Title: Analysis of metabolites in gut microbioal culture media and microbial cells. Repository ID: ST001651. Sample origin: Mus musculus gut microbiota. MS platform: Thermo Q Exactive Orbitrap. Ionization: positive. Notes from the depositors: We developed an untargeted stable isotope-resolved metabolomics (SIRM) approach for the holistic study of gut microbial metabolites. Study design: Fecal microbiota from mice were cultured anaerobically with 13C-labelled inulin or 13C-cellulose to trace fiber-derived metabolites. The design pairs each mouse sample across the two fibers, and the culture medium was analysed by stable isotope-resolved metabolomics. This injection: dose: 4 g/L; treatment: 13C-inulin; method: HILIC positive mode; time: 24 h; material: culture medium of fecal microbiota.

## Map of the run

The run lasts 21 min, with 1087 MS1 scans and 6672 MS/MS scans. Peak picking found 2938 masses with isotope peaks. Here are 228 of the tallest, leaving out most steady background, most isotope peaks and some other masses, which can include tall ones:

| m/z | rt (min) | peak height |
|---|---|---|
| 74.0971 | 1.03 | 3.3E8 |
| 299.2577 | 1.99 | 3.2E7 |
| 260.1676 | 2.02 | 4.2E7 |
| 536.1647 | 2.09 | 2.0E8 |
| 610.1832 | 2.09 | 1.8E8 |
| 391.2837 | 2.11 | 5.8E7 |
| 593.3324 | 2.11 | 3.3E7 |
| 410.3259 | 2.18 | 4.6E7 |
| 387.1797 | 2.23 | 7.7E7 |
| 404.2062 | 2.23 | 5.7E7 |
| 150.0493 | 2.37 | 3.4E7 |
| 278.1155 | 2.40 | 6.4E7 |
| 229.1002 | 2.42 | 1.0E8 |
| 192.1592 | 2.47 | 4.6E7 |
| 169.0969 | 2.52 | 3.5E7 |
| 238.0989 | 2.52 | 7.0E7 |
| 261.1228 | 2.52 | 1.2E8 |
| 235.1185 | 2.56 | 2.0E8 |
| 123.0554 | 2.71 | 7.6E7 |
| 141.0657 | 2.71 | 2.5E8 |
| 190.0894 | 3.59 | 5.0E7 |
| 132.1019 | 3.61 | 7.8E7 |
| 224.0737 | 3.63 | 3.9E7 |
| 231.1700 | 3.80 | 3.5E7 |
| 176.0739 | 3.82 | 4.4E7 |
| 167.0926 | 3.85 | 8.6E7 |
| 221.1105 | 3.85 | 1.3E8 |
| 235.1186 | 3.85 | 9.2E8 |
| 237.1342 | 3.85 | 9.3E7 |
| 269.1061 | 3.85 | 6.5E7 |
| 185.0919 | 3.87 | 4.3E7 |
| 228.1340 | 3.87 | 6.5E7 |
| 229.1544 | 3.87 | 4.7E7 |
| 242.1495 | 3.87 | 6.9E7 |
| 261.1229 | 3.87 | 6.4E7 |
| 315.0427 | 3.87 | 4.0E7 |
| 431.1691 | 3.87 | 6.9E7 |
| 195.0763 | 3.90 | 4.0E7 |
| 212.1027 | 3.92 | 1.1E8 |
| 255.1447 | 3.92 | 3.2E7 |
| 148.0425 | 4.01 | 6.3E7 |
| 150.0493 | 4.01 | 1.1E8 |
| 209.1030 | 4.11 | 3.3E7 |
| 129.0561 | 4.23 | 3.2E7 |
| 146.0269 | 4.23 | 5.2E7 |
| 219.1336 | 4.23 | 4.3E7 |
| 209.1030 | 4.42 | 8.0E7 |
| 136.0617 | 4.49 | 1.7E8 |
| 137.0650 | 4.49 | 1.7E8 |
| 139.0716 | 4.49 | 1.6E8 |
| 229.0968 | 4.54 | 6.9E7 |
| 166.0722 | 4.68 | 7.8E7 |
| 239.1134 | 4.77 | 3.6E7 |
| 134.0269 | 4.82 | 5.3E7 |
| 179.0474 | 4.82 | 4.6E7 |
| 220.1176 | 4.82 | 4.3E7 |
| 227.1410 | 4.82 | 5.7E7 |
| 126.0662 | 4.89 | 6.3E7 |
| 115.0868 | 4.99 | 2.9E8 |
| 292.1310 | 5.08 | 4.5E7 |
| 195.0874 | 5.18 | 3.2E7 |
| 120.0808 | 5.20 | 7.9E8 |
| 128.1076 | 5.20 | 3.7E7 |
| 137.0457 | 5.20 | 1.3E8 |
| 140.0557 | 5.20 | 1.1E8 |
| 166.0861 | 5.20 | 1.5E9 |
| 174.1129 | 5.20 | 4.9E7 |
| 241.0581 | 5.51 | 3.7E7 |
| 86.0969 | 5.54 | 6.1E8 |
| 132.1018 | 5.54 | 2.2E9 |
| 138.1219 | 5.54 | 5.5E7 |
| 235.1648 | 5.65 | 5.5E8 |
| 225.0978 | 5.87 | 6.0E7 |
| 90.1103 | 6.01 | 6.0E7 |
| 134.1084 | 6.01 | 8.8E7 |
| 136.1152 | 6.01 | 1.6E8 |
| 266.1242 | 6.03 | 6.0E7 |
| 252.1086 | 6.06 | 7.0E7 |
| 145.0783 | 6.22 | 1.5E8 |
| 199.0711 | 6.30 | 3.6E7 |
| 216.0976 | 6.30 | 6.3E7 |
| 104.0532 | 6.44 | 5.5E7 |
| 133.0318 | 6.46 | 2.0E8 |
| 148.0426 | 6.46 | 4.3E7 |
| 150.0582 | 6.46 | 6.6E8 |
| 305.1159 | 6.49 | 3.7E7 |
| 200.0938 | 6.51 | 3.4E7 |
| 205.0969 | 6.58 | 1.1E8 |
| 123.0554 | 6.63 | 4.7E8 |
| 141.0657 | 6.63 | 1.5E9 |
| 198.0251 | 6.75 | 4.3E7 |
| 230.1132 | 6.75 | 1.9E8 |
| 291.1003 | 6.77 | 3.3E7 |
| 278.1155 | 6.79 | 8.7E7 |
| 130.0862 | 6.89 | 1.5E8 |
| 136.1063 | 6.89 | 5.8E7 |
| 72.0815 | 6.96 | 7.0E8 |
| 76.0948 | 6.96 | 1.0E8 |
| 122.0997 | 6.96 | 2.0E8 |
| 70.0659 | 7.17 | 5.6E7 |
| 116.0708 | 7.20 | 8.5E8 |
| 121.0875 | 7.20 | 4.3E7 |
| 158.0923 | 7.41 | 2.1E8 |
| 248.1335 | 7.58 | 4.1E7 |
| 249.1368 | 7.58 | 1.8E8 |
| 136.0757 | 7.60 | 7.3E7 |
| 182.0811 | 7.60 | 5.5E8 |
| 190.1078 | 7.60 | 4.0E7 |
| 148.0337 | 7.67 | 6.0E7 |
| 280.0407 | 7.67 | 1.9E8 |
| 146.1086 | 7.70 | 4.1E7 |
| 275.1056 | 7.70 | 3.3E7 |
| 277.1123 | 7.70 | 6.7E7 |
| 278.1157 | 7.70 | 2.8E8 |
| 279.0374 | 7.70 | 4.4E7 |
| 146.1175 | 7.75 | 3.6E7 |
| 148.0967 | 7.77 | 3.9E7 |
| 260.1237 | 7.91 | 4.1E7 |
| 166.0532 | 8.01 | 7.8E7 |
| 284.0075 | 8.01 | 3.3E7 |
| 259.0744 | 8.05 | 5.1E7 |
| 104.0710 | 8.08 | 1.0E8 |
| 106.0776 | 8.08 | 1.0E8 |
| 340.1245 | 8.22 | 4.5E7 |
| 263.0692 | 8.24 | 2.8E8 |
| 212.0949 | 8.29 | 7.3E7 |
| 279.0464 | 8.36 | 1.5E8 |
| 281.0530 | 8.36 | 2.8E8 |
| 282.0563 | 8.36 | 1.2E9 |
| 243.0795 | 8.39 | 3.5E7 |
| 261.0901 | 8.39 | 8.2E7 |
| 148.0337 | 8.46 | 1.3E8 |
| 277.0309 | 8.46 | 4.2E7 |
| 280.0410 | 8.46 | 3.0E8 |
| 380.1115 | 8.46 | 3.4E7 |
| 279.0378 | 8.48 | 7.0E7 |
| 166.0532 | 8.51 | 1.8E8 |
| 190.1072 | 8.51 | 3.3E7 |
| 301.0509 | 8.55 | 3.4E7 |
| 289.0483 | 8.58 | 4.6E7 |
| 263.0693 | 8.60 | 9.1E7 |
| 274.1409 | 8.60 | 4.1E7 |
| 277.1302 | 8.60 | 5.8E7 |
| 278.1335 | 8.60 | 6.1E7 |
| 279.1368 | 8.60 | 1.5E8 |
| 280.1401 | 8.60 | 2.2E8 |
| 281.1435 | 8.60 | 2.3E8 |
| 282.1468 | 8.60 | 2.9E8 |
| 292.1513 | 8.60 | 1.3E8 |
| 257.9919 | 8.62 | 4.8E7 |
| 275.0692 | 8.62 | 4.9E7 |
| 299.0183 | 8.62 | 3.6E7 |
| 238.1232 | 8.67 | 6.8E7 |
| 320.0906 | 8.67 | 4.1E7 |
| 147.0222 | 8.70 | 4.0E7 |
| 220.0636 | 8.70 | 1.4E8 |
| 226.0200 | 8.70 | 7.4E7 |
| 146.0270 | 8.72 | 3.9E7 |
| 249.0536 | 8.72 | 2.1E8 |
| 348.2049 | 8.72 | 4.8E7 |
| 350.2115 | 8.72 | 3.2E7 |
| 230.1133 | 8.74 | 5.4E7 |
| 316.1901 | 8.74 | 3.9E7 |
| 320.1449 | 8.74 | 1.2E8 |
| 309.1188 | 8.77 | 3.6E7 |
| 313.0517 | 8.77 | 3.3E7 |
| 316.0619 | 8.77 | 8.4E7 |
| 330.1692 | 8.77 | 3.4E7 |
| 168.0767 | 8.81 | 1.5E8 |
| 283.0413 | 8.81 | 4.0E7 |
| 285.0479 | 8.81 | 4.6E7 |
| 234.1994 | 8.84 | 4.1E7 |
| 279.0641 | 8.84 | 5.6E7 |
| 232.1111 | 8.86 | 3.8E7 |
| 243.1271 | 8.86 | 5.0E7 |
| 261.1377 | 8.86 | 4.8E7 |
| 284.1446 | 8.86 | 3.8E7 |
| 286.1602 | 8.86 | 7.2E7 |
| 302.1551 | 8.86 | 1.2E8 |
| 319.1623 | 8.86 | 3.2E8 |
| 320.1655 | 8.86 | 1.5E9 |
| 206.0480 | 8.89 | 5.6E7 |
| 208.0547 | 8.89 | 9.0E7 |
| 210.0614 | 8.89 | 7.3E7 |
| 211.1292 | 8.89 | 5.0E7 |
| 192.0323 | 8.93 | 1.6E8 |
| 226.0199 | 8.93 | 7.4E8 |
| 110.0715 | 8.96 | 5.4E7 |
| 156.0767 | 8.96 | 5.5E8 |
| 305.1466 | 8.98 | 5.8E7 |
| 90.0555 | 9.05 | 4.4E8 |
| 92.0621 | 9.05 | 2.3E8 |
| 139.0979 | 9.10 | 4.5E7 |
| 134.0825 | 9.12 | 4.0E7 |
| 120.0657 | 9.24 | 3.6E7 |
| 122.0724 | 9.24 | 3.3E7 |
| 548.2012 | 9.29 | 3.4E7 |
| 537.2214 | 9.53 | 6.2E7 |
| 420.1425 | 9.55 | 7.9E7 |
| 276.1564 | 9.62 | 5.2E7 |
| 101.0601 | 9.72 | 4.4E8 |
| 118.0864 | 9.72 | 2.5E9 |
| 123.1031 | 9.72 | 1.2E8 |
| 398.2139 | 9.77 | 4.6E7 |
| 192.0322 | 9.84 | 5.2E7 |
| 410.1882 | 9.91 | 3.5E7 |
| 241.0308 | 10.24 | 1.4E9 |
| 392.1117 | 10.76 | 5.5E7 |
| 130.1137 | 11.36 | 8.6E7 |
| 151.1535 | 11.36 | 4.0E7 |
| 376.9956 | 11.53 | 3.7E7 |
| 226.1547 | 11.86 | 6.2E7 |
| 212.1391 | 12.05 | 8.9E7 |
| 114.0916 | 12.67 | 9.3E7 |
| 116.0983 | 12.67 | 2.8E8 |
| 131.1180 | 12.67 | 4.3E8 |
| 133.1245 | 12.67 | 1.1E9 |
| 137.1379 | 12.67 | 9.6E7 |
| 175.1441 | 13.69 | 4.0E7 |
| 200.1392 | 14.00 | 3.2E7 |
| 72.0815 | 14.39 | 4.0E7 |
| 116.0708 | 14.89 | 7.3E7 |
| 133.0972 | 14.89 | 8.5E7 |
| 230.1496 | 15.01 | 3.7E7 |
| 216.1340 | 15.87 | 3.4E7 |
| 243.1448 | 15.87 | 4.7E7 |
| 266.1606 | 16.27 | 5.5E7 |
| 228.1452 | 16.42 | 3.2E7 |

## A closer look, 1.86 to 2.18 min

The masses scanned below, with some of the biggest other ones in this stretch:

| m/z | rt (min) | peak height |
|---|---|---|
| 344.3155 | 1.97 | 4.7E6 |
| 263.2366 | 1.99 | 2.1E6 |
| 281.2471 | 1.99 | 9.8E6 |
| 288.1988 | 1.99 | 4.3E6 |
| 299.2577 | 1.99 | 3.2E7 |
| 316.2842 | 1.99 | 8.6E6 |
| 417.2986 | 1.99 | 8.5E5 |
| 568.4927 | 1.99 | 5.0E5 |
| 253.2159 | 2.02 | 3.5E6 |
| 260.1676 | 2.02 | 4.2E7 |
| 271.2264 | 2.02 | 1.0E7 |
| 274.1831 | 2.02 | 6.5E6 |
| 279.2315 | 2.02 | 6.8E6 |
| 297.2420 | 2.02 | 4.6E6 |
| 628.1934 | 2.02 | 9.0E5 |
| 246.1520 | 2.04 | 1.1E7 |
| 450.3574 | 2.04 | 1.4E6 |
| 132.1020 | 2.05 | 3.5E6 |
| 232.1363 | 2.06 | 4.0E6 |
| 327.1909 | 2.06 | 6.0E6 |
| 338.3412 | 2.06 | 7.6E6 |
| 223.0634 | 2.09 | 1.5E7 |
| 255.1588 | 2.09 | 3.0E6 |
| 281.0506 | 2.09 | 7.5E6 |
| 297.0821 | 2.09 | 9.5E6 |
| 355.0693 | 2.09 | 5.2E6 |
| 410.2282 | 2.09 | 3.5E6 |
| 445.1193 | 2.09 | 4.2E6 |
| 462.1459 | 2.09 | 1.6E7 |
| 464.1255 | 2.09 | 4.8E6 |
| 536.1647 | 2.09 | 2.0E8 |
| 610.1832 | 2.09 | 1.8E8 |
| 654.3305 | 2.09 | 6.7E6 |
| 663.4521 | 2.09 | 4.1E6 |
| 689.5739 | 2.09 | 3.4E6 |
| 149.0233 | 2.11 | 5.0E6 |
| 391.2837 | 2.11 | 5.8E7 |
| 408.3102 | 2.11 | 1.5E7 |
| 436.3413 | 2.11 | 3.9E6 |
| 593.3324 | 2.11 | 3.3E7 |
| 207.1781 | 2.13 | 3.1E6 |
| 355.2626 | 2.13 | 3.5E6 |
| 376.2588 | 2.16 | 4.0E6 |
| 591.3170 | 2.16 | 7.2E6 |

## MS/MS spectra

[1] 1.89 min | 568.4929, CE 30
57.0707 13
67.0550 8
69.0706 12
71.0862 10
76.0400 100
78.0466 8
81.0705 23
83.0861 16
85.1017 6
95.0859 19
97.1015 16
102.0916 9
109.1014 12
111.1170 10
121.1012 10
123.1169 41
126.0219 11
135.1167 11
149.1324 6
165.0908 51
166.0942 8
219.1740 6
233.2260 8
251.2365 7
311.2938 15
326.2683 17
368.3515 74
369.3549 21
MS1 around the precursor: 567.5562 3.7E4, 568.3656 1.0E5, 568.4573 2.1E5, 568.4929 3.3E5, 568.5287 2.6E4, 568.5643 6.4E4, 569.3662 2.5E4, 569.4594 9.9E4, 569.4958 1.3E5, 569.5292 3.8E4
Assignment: C34H66NO5+; most likely C34H65NO5 as [M+H]+. No structure assigned. (p = 0.98) The spectrum may be mixed.
Structure candidates for C34H65NO5 [M+H]+, most likely first: CC(C)CCCCCCCCCCCC(=O)OC(CCCCCCCCCCCC(C)C)CC(=O)NCC(=O)O 11%; something else 89%

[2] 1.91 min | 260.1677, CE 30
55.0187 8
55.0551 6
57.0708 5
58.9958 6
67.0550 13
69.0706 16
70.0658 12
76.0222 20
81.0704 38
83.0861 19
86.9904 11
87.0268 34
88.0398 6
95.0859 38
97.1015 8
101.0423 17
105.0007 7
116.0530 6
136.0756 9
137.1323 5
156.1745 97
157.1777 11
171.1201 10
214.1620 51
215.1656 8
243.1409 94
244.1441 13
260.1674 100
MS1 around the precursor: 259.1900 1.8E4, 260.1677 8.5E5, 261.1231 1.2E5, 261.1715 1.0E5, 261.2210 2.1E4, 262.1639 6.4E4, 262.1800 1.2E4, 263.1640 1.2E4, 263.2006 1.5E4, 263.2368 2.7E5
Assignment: Neutral losses: NH3 to 243.1409, CH2O2 to 214.1620. [M+H]+ of C13H25NO2S; best candidate, uncertain: 2-nonyl-1,3-thiazolidine-4-carboxylic acid, CCCCCCCCCC1NC(C(=O)O)CS1. (p = 0.57).
Structure candidates for C13H25NO2S [M+H]+, most likely first: 2-nonyl-1,3-thiazolidine-4-carboxylic acid, CCCCCCCCCC1NC(C(=O)O)CS1 57%; something else 43%

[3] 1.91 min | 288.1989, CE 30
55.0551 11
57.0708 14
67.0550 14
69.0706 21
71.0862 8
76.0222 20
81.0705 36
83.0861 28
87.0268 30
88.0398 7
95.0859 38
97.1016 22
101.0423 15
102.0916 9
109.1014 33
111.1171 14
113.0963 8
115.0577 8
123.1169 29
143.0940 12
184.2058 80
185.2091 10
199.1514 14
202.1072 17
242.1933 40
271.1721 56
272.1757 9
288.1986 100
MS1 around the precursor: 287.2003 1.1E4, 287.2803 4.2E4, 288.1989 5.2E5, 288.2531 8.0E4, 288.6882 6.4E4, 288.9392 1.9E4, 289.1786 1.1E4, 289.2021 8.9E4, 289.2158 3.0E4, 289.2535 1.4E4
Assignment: Neutral losses: NH3 to 271.1721, CH2O2 to 242.1933. Tentatively 2-undecyl-1,3-thiazolidine-4-carboxylic Acid, CCCCCCCCCCCC1NC(C(=O)O)CS1 or a related isomer (C15H29NO2S, [M+H]+). (p = 0.56)

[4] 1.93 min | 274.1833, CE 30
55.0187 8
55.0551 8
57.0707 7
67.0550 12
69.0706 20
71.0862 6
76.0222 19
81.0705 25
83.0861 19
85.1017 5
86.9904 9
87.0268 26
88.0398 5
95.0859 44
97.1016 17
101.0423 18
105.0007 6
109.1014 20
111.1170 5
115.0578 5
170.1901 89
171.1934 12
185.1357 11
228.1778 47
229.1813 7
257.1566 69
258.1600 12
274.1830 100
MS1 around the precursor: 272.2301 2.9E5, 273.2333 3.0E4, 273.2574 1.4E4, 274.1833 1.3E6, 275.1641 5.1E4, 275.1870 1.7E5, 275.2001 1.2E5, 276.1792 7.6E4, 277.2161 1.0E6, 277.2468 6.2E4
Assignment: Neutral losses: NH3 to 257.1566, CH2O2 to 228.1778. Tentatively 2-decyl-1,3-thiazolidine-4-carboxylic acid, CCCCCCCCCCC1NC(C(=O)O)CS1 or a related isomer (C14H27NO2S, [M+H]+). (p = 0.58)

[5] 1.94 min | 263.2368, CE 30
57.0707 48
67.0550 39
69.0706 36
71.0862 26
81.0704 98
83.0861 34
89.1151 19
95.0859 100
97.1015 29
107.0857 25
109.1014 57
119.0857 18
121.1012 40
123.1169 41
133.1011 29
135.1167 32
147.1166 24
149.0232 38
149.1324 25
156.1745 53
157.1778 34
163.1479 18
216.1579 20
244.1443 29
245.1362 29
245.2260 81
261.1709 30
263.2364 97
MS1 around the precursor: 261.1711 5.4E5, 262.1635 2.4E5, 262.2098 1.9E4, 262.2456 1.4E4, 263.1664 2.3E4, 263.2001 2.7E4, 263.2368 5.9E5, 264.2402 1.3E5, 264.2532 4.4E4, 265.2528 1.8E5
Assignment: The ion is C18H31O+. (p = 1.00)

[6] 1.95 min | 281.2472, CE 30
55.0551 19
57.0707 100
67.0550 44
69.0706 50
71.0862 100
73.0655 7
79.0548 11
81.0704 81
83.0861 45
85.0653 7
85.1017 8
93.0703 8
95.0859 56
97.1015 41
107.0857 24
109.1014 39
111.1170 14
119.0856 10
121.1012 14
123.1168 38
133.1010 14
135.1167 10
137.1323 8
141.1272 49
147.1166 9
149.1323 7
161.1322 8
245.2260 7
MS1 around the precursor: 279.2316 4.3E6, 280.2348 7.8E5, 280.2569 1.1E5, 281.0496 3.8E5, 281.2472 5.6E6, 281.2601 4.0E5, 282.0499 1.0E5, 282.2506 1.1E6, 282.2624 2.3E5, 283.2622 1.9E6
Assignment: The ion is C18H33O2+. (p = 1.00)

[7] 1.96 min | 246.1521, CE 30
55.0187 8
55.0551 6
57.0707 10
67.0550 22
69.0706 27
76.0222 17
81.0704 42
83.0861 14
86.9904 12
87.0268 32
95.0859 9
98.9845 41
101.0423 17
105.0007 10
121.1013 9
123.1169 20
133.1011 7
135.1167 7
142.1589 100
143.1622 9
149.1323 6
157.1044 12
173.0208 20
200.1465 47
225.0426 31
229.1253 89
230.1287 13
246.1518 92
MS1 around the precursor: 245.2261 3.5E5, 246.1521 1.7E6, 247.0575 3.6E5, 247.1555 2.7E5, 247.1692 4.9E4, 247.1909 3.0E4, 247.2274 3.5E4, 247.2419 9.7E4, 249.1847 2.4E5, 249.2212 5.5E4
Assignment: Neutral losses: NH3 to 229.1253, CH2O2 to 200.1465. [M+H]+ of C12H23NO2S; best candidate, uncertain: 2-octyl-1,3-thiazolidine-4-carboxylic acid, CCCCCCCCC1NC(C(=O)O)CS1. (p = 0.68). Class: Carboxylic acids and derivatives.
Structure candidates for C12H23NO2S [M+H]+, most likely first: 2-octyl-1,3-thiazolidine-4-carboxylic acid, CCCCCCCCC1NC(C(=O)O)CS1 68%; something else 32%

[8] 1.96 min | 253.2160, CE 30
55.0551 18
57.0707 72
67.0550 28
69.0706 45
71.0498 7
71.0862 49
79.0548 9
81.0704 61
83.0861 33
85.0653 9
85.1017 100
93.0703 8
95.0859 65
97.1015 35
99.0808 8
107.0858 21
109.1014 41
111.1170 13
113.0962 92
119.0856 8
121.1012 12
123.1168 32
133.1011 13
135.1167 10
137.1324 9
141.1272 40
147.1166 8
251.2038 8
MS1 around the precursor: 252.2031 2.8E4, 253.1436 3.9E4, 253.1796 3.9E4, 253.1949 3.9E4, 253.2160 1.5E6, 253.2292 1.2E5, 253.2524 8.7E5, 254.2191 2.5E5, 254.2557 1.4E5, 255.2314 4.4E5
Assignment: The ion is C16H29O2+. (p = 1.00)

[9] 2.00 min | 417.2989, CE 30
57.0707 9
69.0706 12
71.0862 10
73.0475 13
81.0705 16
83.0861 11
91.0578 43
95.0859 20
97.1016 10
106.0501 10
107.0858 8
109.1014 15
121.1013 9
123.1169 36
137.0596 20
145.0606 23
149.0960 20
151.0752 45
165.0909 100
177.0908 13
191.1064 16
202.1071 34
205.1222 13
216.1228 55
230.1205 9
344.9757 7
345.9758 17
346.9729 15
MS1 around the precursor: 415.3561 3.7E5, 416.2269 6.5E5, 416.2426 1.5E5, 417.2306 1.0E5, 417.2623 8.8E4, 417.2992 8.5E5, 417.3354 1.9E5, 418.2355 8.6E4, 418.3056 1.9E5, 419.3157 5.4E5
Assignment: C26H41O4+; most likely C26H40O4 as [M+H]+. No structure assigned. (p = 0.92)

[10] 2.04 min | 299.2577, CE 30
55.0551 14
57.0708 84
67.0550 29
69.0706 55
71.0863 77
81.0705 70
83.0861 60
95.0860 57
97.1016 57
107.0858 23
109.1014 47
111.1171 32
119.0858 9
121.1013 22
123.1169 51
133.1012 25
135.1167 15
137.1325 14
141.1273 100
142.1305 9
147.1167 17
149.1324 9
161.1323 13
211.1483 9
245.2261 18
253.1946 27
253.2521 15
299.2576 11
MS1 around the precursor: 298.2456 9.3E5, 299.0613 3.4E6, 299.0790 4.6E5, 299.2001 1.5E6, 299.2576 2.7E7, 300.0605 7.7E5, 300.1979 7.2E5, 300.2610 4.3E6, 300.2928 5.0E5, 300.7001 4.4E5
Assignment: The ion is C18H35O3+. (p = 1.00) Class: Fatty Acyls.

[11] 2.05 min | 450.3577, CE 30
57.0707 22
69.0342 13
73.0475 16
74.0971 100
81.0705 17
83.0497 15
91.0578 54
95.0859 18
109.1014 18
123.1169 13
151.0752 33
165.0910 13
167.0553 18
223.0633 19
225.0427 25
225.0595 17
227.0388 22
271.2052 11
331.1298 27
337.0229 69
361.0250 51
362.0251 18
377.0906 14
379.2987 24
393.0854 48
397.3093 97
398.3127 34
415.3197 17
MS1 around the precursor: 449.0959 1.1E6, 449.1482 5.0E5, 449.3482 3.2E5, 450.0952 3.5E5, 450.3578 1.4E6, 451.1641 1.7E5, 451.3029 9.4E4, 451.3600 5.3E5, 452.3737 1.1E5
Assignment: Best ion formula, uncertain: C27H48NO4+.

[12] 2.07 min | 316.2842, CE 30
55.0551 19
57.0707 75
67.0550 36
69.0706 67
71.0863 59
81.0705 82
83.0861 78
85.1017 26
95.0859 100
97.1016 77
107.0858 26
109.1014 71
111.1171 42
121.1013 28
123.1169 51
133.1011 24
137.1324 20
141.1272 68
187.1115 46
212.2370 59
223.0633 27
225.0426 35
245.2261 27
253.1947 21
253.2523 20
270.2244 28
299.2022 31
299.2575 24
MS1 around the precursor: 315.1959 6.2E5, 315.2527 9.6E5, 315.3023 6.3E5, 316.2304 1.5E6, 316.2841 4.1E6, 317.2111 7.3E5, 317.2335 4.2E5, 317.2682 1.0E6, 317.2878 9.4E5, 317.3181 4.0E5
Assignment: Elutes with scan 10, and together they fit one molecule, C18H34O3, as [M+H]+ there and [M+NH4]+ here. So this ion is probably C18H38NO3+.

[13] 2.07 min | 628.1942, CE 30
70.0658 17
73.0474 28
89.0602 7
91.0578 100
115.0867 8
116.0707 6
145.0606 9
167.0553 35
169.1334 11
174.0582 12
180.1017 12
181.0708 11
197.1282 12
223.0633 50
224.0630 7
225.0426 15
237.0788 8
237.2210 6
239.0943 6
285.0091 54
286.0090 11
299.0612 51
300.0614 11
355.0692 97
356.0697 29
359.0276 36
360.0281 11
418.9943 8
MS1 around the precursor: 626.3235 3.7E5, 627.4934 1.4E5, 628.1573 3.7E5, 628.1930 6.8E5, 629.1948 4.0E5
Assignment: Reads as siloxane background ion. (p = 0.95)

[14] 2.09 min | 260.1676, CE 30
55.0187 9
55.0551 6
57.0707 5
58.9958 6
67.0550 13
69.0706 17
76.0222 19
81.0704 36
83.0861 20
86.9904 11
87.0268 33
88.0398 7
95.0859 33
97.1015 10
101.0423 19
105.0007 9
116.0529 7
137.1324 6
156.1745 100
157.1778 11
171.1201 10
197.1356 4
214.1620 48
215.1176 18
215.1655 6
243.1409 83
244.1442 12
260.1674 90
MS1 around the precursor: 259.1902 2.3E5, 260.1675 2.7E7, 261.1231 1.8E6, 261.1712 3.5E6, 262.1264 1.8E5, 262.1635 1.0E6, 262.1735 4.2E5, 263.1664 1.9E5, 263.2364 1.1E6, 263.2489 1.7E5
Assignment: Neutral losses: NH3 to 243.1409, CH2O2 to 214.1620. [M+H]+ of C13H25NO2S; best candidate, uncertain: 2-nonyl-1,3-thiazolidine-4-carboxylic acid, CCCCCCCCCC1NC(C(=O)O)CS1. (p = 0.57).
Structure candidates for C13H25NO2S [M+H]+, most likely first: 2-nonyl-1,3-thiazolidine-4-carboxylic acid, CCCCCCCCCC1NC(C(=O)O)CS1 57%; something else 43%

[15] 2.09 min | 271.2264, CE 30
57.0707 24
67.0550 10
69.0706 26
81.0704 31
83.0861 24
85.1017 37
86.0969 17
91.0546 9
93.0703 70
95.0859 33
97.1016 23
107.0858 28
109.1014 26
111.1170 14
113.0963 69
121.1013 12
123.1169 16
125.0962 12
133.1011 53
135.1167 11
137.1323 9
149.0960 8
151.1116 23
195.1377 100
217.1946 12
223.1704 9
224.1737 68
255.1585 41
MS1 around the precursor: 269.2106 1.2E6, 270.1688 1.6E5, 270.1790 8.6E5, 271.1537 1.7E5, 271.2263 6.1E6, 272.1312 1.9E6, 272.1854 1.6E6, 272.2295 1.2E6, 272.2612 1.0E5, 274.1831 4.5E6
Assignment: Neutral losses: 3 H2O to 217.1946. Low-mass fragments fit 113.0963 C7H13O+, 95.0859 C7H11+, 85.1017 C6H13+, 81.0704 C6H9+, 69.0706 C5H9+. No confident formula. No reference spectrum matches.

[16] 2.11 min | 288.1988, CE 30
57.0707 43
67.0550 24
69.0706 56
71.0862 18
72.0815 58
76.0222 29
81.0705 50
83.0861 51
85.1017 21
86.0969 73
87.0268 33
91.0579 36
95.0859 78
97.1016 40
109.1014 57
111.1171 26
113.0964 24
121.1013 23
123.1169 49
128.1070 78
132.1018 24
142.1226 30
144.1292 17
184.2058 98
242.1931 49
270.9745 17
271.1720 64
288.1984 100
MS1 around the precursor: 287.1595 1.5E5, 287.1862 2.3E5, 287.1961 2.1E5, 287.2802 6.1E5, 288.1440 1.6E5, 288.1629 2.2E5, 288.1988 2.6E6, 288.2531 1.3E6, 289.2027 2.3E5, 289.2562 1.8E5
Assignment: Best ion formula, uncertain: C15H30NO2S+. (p = 0.87).
Structure candidates for C15H29NO2S [M+H]+, most likely first: 2-undecyl-1,3-thiazolidine-4-carboxylic Acid, CCCCCCCCCCCC1NC(C(=O)O)CS1 14%; something else 86%

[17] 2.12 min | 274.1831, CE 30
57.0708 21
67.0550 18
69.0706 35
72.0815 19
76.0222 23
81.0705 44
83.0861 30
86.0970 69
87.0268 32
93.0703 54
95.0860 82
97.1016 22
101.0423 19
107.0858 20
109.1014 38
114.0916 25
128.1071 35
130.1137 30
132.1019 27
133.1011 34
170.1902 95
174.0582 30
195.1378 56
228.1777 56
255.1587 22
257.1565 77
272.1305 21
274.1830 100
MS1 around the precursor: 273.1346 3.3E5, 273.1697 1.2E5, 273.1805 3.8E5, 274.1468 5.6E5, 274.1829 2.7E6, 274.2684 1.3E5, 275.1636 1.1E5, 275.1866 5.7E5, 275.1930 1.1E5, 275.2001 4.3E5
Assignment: Best ion formula, uncertain: C14H28NO2S+. (p = 0.82)

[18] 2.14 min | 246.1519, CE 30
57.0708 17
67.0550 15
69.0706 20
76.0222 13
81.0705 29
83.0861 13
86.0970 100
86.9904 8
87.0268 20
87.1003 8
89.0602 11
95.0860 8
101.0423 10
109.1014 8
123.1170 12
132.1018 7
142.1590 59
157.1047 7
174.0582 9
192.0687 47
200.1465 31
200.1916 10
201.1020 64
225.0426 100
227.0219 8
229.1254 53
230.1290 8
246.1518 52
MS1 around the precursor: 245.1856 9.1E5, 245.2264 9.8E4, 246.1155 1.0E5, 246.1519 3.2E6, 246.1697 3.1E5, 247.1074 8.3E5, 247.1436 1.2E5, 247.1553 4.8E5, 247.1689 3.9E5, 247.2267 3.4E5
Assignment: Neutral losses: NH3 to 229.1254, CH2O2 to 200.1465. Best ion formula, uncertain: C12H24NO2S+. (p = 0.61)

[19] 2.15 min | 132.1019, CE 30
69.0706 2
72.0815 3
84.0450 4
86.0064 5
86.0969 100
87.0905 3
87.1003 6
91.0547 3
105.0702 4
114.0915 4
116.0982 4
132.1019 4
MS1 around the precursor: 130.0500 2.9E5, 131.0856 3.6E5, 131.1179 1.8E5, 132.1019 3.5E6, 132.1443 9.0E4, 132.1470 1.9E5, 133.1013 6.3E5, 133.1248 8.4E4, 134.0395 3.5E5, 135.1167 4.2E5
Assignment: C6H14NO2+; most likely C6H13NO2 as [M+H]+. No structure assigned. (p = 0.93). Class: Carboxylic acids and derivatives.
Structure candidates for C6H13NO2 [M+H]+, most likely first: Leucine, CC(C)CC(N)C(=O)O 15%; Isoleucine, CCC(C)C(N)C(=O)O 5%; something else 80%

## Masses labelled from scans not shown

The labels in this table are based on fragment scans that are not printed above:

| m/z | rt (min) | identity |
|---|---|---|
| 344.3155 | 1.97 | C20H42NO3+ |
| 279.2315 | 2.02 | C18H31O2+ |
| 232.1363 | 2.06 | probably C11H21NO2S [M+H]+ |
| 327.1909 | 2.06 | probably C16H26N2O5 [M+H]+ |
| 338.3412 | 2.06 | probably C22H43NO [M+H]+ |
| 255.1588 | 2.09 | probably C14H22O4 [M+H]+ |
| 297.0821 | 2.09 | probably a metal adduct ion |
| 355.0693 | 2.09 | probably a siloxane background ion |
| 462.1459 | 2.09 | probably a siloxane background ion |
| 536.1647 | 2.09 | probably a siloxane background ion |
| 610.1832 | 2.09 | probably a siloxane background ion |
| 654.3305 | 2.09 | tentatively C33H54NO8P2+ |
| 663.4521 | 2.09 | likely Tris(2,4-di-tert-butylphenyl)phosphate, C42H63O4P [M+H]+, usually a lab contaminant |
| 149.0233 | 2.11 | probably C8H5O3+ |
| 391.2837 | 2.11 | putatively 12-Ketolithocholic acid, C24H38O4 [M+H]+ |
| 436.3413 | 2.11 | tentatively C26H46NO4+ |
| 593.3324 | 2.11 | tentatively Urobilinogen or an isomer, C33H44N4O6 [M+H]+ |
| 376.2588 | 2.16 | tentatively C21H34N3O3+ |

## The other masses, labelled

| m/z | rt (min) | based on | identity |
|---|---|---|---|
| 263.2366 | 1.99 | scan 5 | C18H31O+ |
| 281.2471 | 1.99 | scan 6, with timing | probably [M+H-H2O]+ of the molecule that gives 299.2577 (C18H34O3) |
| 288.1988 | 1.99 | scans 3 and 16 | tentatively 2-undecyl-1,3-thiazolidine-4-carboxylic Acid or an isomer, C15H29NO2S [M+H]+ |
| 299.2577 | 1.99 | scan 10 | C18H35O3+, which with 316.2842 and 281.2471 fits [M+H]+ of C18H34O3 |
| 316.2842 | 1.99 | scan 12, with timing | probably [M+NH4]+ of the molecule that gives 299.2577 (C18H34O3) |
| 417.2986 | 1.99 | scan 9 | probably C26H40O4 [M+H]+ |
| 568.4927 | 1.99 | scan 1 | probably C34H65NO5 [M+H]+ (the spectrum may be mixed) |
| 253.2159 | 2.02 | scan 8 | C16H29O2+ |
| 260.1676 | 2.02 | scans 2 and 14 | tentatively 2-nonyl-1,3-thiazolidine-4-carboxylic acid, C13H25NO2S [M+H]+ |
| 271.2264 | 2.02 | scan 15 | not assigned |
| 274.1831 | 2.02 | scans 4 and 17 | tentatively 2-decyl-1,3-thiazolidine-4-carboxylic acid or an isomer, C14H27NO2S [M+H]+ |
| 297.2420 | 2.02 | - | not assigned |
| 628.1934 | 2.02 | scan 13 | probably a siloxane background ion |
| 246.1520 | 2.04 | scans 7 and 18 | tentatively 2-octyl-1,3-thiazolidine-4-carboxylic acid, C12H23NO2S [M+H]+ |
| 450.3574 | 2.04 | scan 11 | tentatively C27H48NO4+ |
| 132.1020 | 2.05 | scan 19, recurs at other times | probably C6H13NO2 [M+H]+ (perhaps background, or a peak's tail) |
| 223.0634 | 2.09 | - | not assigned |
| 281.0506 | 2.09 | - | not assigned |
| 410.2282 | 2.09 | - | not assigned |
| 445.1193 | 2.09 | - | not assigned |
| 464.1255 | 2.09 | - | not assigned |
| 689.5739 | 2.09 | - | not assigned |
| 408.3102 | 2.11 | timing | probably [M+NH4]+ of the molecule that gives 391.2837 (putatively 12-Ketolithocholic acid) |
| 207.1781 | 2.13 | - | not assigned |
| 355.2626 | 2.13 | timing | probably [M+H-2H2O]+ of the molecule that gives 391.2837 (putatively 12-Ketolithocholic acid) |
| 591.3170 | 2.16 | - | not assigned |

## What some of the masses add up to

- At 1.99 min, 3 masses probably come from one molecule, C18H34O3: 299.2577 [M+H]+, 316.2842 [M+NH4]+ and 281.2471 [M+H-H2O]+.
- At 2.11 min, 3 masses probably come from one molecule, putatively 12-Ketolithocholic acid (C24H38O4): 391.2837 [M+H]+, 408.3102 [M+NH4]+ and 355.2626 [M+H-2H2O]+.